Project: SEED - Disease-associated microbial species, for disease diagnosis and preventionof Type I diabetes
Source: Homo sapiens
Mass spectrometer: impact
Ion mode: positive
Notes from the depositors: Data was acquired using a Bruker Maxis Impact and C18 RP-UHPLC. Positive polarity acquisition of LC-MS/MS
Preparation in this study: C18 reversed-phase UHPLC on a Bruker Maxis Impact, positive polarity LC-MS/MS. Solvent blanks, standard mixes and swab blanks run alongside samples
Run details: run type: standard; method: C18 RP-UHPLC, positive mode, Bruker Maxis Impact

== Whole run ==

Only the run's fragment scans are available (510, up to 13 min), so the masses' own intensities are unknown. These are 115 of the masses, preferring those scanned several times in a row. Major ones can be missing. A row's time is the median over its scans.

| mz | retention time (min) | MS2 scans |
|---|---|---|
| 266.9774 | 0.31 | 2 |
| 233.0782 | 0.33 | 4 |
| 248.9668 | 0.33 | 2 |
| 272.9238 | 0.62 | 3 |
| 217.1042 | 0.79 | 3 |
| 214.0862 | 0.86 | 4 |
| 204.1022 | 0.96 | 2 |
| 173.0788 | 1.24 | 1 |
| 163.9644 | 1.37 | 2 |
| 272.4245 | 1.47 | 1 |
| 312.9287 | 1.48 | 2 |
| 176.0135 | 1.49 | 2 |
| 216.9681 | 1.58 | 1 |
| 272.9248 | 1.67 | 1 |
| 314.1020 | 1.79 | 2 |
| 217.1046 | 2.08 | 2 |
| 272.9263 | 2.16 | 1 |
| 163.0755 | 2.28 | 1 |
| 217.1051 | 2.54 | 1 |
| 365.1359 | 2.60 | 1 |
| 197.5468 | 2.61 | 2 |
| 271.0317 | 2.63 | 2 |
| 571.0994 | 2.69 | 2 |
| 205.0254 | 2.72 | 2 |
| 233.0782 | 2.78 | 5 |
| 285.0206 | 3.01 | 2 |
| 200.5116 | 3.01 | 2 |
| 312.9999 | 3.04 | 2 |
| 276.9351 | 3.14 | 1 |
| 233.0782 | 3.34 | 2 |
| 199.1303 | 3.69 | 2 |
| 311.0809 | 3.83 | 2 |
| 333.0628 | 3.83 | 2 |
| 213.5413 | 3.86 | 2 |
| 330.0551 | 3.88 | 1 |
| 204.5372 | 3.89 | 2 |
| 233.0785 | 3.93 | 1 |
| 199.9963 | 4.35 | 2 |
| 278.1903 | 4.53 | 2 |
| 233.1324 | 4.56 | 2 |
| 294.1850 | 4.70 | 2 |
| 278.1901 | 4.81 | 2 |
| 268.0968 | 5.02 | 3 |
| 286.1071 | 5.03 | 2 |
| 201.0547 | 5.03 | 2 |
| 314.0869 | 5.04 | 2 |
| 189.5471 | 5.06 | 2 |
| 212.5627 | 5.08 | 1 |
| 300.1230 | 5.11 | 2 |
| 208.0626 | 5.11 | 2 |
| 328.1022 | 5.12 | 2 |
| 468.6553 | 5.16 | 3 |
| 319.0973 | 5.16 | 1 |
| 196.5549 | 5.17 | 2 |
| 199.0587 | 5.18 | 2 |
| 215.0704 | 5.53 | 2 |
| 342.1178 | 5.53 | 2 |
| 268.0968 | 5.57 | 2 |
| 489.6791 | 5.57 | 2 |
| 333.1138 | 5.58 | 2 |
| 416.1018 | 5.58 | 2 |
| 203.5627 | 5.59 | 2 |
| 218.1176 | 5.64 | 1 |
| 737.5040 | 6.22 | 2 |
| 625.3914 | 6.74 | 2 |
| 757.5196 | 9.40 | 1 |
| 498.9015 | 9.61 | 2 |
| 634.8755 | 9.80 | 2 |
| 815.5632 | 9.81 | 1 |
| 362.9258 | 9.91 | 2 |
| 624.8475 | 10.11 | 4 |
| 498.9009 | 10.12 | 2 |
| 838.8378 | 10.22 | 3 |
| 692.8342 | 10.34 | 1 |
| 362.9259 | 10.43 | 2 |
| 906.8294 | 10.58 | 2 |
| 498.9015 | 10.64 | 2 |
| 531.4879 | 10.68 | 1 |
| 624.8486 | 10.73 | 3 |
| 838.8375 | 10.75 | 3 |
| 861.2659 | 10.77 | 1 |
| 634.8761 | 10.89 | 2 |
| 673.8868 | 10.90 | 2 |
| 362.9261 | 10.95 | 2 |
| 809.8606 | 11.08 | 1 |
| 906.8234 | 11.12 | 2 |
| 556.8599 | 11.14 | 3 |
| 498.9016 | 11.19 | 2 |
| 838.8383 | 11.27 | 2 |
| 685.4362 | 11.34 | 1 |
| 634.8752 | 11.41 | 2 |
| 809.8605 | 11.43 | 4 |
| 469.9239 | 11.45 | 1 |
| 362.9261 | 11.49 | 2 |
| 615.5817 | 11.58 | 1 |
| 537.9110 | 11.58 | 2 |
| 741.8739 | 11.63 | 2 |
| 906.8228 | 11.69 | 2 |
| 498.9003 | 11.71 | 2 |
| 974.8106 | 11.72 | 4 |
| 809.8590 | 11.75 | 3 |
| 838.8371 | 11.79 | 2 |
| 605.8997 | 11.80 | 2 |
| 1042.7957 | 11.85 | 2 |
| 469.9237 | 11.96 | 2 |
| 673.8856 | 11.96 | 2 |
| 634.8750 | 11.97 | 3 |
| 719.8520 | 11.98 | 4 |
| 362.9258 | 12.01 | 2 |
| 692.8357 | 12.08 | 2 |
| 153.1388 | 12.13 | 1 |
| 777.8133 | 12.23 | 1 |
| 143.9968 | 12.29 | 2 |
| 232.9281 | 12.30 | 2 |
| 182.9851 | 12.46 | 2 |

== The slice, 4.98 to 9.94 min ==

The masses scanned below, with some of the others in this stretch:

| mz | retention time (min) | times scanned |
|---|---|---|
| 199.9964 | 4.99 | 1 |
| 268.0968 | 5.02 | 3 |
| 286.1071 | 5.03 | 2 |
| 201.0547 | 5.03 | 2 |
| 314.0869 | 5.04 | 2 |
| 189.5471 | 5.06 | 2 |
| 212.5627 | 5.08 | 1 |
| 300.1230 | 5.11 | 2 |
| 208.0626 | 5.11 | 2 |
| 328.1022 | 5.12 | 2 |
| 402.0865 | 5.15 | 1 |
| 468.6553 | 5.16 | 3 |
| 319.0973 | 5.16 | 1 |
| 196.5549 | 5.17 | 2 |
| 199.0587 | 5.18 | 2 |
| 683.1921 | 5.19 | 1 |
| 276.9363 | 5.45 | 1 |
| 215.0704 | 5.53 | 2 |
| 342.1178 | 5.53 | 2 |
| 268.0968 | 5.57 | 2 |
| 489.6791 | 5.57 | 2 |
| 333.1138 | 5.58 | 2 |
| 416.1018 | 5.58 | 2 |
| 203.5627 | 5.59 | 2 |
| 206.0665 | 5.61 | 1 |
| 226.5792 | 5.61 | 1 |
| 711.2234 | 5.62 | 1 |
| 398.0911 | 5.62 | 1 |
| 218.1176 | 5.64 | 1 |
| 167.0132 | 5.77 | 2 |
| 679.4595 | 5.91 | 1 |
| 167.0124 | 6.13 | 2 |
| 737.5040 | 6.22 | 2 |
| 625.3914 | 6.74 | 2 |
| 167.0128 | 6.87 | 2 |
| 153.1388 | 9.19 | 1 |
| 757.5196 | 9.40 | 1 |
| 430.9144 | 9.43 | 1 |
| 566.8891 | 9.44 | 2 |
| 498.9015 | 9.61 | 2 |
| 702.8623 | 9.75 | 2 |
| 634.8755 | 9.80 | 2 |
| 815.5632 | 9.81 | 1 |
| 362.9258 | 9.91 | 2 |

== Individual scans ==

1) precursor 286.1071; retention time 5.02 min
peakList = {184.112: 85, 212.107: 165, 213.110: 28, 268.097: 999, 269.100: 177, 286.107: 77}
Likely Coumarin 343, O=C(O)c1cc2cc3c4c(c2oc1=O)CCCN4CCC3 (C16H15NO4, [M+H]+). (p = 0.82). Class: Coumarins and derivatives.
Peaks:
  184.112 = C13H14N+
  212.107 = C14H14NO+ loss of C2H2O3
  268.097 = C16H14NO3+ loss of H2O
  286.107 = C16H16NO4+ (precursor)
Ranked candidates for C16H15NO4 [M+H]+:
  Coumarin 343, O=C(O)c1cc2cc3c4c(c2oc1=O)CCCN4CCC3 0.82
  none of these 0.18

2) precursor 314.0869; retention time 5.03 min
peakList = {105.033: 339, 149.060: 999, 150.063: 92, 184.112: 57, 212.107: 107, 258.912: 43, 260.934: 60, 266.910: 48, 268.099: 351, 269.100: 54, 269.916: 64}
Tentative formulas, best first: C14H20NO3S2+ 0.11; C17H16NO3S+ 0.10.

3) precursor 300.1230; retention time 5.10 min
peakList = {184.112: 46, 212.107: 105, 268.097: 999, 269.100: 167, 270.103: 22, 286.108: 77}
C17H18NO4+; most likely C17H17NO4 as [M+H]+. No structure assigned. (p = 1.00). Class: Coumarins and derivatives.
Peaks:
  184.112 = C13H14N+
  212.107 = C14H14NO+ loss of C3H4O3
  268.097 = C16H14NO3+ loss of CH4O
  286.108 = C16H16NO4+ loss of CH2
Ranked candidates for C17H17NO4 [M+H]+:
  COC(=O)c1cc2cc3c4c(c2oc1=O)CCCN4CCC3 (in silico) 0.20
  none of these 0.80

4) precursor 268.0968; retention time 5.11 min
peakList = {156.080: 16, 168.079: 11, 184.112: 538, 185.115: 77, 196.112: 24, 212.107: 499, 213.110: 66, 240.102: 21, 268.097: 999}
Appears at about the same time as scan 1, and the two masses fit one molecule, C16H15NO4, as [M+H]+ there and [M+H-H2O]+ here. So this ion is probably C16H14NO3+.
Peaks:
  184.112 = C13H14N+ loss of C3O3
  196.112 = C14H14N+ loss of C2O3
  212.107 = C14H14NO+ loss of C2O2
  268.097 = C16H14NO3+ (precursor)

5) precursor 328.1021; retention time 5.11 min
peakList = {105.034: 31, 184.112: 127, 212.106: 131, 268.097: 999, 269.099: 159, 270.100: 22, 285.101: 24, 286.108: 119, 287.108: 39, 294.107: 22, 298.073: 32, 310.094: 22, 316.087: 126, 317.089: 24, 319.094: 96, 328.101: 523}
Tentative formulas, best first: C14H18NO8+ 0.86. The first would be C14H17NO8 as [M+H]+.

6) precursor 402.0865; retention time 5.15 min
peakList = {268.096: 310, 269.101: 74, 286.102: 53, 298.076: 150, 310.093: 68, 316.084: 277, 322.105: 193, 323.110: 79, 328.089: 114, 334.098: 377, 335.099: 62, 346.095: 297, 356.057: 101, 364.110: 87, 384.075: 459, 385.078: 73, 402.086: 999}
Formula only (level 4): ion C17H16ClF3N3O3+; adduct uncertain.
Peaks:
  322.105 = C17H15F3NO2+ loss of HClN2O
  334.098 = C16H14F2N3O3+ loss of CH2ClF
  346.095 = C15H16ClF3N3O+ loss of C2O2
  356.057 = C15H13ClF2N3O3+ loss of C2H3F
  384.075 = C17H14ClF3N3O2+ loss of H2O
  402.086 = C17H16ClF3N3O3+ (precursor)

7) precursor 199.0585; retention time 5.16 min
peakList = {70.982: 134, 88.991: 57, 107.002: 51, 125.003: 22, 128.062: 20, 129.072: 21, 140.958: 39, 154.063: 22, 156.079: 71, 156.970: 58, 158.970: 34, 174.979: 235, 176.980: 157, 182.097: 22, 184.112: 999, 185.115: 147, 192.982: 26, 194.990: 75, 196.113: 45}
Reads as calcium adduct ion (CaC7H15N2S+). (p = 0.57)

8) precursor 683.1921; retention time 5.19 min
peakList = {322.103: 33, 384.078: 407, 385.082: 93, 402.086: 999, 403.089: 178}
Tentative formulas, best first: C29H35N2O17+ 0.16.

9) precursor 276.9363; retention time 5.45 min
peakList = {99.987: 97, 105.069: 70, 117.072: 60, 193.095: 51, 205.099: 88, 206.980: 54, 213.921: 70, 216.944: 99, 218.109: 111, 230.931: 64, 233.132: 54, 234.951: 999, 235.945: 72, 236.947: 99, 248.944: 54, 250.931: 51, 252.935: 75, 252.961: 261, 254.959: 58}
Reads as inorganic or metal-containing ion. (p = 0.80)

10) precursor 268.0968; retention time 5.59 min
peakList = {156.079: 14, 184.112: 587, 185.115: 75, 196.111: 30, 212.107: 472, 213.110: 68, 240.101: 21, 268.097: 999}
Composition C16H14NO3+; not identified further. (p = 0.99). Class: Coumarins and derivatives.
Peaks:
  184.112 = C13H14N+ loss of C3O3
  196.111 = C14H14N+ loss of C2O3
  212.107 = C14H14NO+ loss of C2O2
  268.097 = C16H14NO3+ (precursor)

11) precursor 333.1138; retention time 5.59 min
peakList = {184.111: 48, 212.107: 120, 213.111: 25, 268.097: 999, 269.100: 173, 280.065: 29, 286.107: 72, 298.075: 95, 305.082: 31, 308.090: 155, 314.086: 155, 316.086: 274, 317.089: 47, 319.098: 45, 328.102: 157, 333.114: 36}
Reads as metal adduct ion. (p = 0.62)

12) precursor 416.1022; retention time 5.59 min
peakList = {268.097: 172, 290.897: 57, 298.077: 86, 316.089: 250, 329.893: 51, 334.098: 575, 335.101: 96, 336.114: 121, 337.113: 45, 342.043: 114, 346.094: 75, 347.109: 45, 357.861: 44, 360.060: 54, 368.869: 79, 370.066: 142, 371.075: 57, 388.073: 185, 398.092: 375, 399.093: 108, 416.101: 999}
Tentative formulas, best first: C23H15FN3O4+ 0.34; C20H16F2N3O5+ 0.25. Mass differences fit H2O to 398.092, C2H4 to 388.073.

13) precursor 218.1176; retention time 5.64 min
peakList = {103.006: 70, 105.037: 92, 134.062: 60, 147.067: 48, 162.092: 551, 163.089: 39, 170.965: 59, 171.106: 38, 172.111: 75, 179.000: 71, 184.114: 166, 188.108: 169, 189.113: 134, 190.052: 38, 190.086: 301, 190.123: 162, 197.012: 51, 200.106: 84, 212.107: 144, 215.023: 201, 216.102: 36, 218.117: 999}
C13H16NO2+; most likely C13H15NO2 as [M+H]+. No structure assigned. (p = 0.73).
Peaks:
  162.092 = C10H12NO+ loss of C3H4O
  172.111 = C12H14N+ loss of CH2O2
  188.108 = C12H14NO+ loss of CH2O
  190.086 = C11H12NO2+ loss of C2H4
  190.123 = C12H16NO+ loss of CO
  200.106 = C13H14NO+ loss of H2O
  218.117 = C13H16NO2+ (precursor)

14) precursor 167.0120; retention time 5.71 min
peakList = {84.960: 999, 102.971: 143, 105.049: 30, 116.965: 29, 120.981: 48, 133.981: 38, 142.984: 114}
Reads as inorganic or metal-containing ion. (p = 0.80)

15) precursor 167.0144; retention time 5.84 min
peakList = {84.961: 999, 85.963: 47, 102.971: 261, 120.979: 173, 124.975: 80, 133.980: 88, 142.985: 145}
Reads as inorganic or metal-containing ion. (p = 0.80)

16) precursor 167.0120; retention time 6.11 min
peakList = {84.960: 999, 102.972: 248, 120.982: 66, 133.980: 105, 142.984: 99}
Reads as inorganic or metal-containing ion. (p = 0.80)

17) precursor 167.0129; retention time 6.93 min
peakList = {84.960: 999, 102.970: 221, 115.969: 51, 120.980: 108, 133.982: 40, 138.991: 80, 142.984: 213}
Reads as inorganic or metal-containing ion. (p = 0.80)

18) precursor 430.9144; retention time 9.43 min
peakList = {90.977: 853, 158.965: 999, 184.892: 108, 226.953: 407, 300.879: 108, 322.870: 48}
Reads as salt cluster ion. (p = 0.80)

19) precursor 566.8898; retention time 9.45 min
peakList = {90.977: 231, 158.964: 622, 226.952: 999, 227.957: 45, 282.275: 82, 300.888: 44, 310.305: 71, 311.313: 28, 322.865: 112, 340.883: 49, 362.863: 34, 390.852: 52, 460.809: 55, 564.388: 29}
Reads as salt cluster ion. (p = 0.80)

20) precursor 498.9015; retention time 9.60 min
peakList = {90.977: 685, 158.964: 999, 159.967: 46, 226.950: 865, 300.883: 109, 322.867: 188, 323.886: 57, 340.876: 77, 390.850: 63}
Reads as salt cluster ion. (p = 0.96)

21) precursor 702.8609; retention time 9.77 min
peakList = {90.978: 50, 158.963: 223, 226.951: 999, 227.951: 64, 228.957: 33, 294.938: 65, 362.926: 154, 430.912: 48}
Reads as salt cluster ion. (p = 0.82)

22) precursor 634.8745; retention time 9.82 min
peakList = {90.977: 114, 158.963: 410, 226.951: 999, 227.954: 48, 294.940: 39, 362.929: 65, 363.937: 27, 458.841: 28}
Reads as salt cluster ion. (p = 0.80)

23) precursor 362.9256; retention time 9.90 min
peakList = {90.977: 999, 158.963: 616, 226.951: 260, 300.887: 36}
Reads as salt cluster ion. (p = 0.80)

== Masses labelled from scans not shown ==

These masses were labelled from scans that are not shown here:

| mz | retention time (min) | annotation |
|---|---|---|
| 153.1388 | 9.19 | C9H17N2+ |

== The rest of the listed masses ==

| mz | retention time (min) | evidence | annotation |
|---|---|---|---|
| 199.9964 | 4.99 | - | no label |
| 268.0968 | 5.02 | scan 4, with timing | probably [M+H-H2O]+ of the molecule that gives 286.1071 (likely Coumarin 343), usually a lab contaminant |
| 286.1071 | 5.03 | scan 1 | likely Coumarin 343, C16H15NO4 [M+H]+, usually a lab contaminant |
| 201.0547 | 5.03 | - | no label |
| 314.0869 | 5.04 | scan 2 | no label |
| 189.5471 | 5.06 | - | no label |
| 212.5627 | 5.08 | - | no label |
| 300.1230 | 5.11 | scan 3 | probably C17H17NO4 [M+H]+ |
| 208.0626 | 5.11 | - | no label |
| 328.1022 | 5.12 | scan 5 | no label |
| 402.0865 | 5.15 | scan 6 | C17H16ClF3N3O3+ |
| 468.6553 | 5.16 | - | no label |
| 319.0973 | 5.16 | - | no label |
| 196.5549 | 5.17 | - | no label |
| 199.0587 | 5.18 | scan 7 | probably a calcium adduct ion |
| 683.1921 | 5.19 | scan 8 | no label |
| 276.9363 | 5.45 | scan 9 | probably an inorganic or metal-containing ion |
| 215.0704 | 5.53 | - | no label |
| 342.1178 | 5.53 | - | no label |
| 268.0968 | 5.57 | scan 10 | C16H14NO3+ |
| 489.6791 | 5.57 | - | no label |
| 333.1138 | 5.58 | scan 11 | probably a metal adduct ion |
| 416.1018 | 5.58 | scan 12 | no label |
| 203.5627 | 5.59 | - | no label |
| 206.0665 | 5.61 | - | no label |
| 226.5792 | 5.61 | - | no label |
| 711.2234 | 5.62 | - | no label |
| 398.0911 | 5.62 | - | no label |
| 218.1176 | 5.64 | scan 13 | probably C13H15NO2 [M+H]+ |
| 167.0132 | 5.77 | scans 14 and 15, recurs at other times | probably an inorganic or metal-containing ion (perhaps background, or a peak's tail) |
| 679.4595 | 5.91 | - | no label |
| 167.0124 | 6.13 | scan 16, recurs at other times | probably an inorganic or metal-containing ion (perhaps background, or a peak's tail) |
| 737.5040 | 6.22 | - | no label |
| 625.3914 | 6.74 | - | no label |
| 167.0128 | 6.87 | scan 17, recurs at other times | probably an inorganic or metal-containing ion (perhaps background, or a peak's tail) |
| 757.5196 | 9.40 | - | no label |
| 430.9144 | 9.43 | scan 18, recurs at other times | probably a salt cluster ion (perhaps background, or a peak's tail) |
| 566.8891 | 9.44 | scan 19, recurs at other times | probably a salt cluster ion (perhaps background, or a peak's tail) |
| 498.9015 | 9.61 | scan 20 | probably a salt cluster ion |
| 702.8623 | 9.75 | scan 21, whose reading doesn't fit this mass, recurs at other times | no label (perhaps background, or a peak's tail) |
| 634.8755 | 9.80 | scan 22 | probably a salt cluster ion |
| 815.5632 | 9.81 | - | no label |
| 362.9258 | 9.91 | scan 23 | probably a salt cluster ion |

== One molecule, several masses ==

- At 5.03 min, 2 masses probably come from one molecule, likely Coumarin 343 (C16H15NO4), usually a lab contaminant: 286.1071 [M+H]+ and 268.0968 [M+H-H2O]+.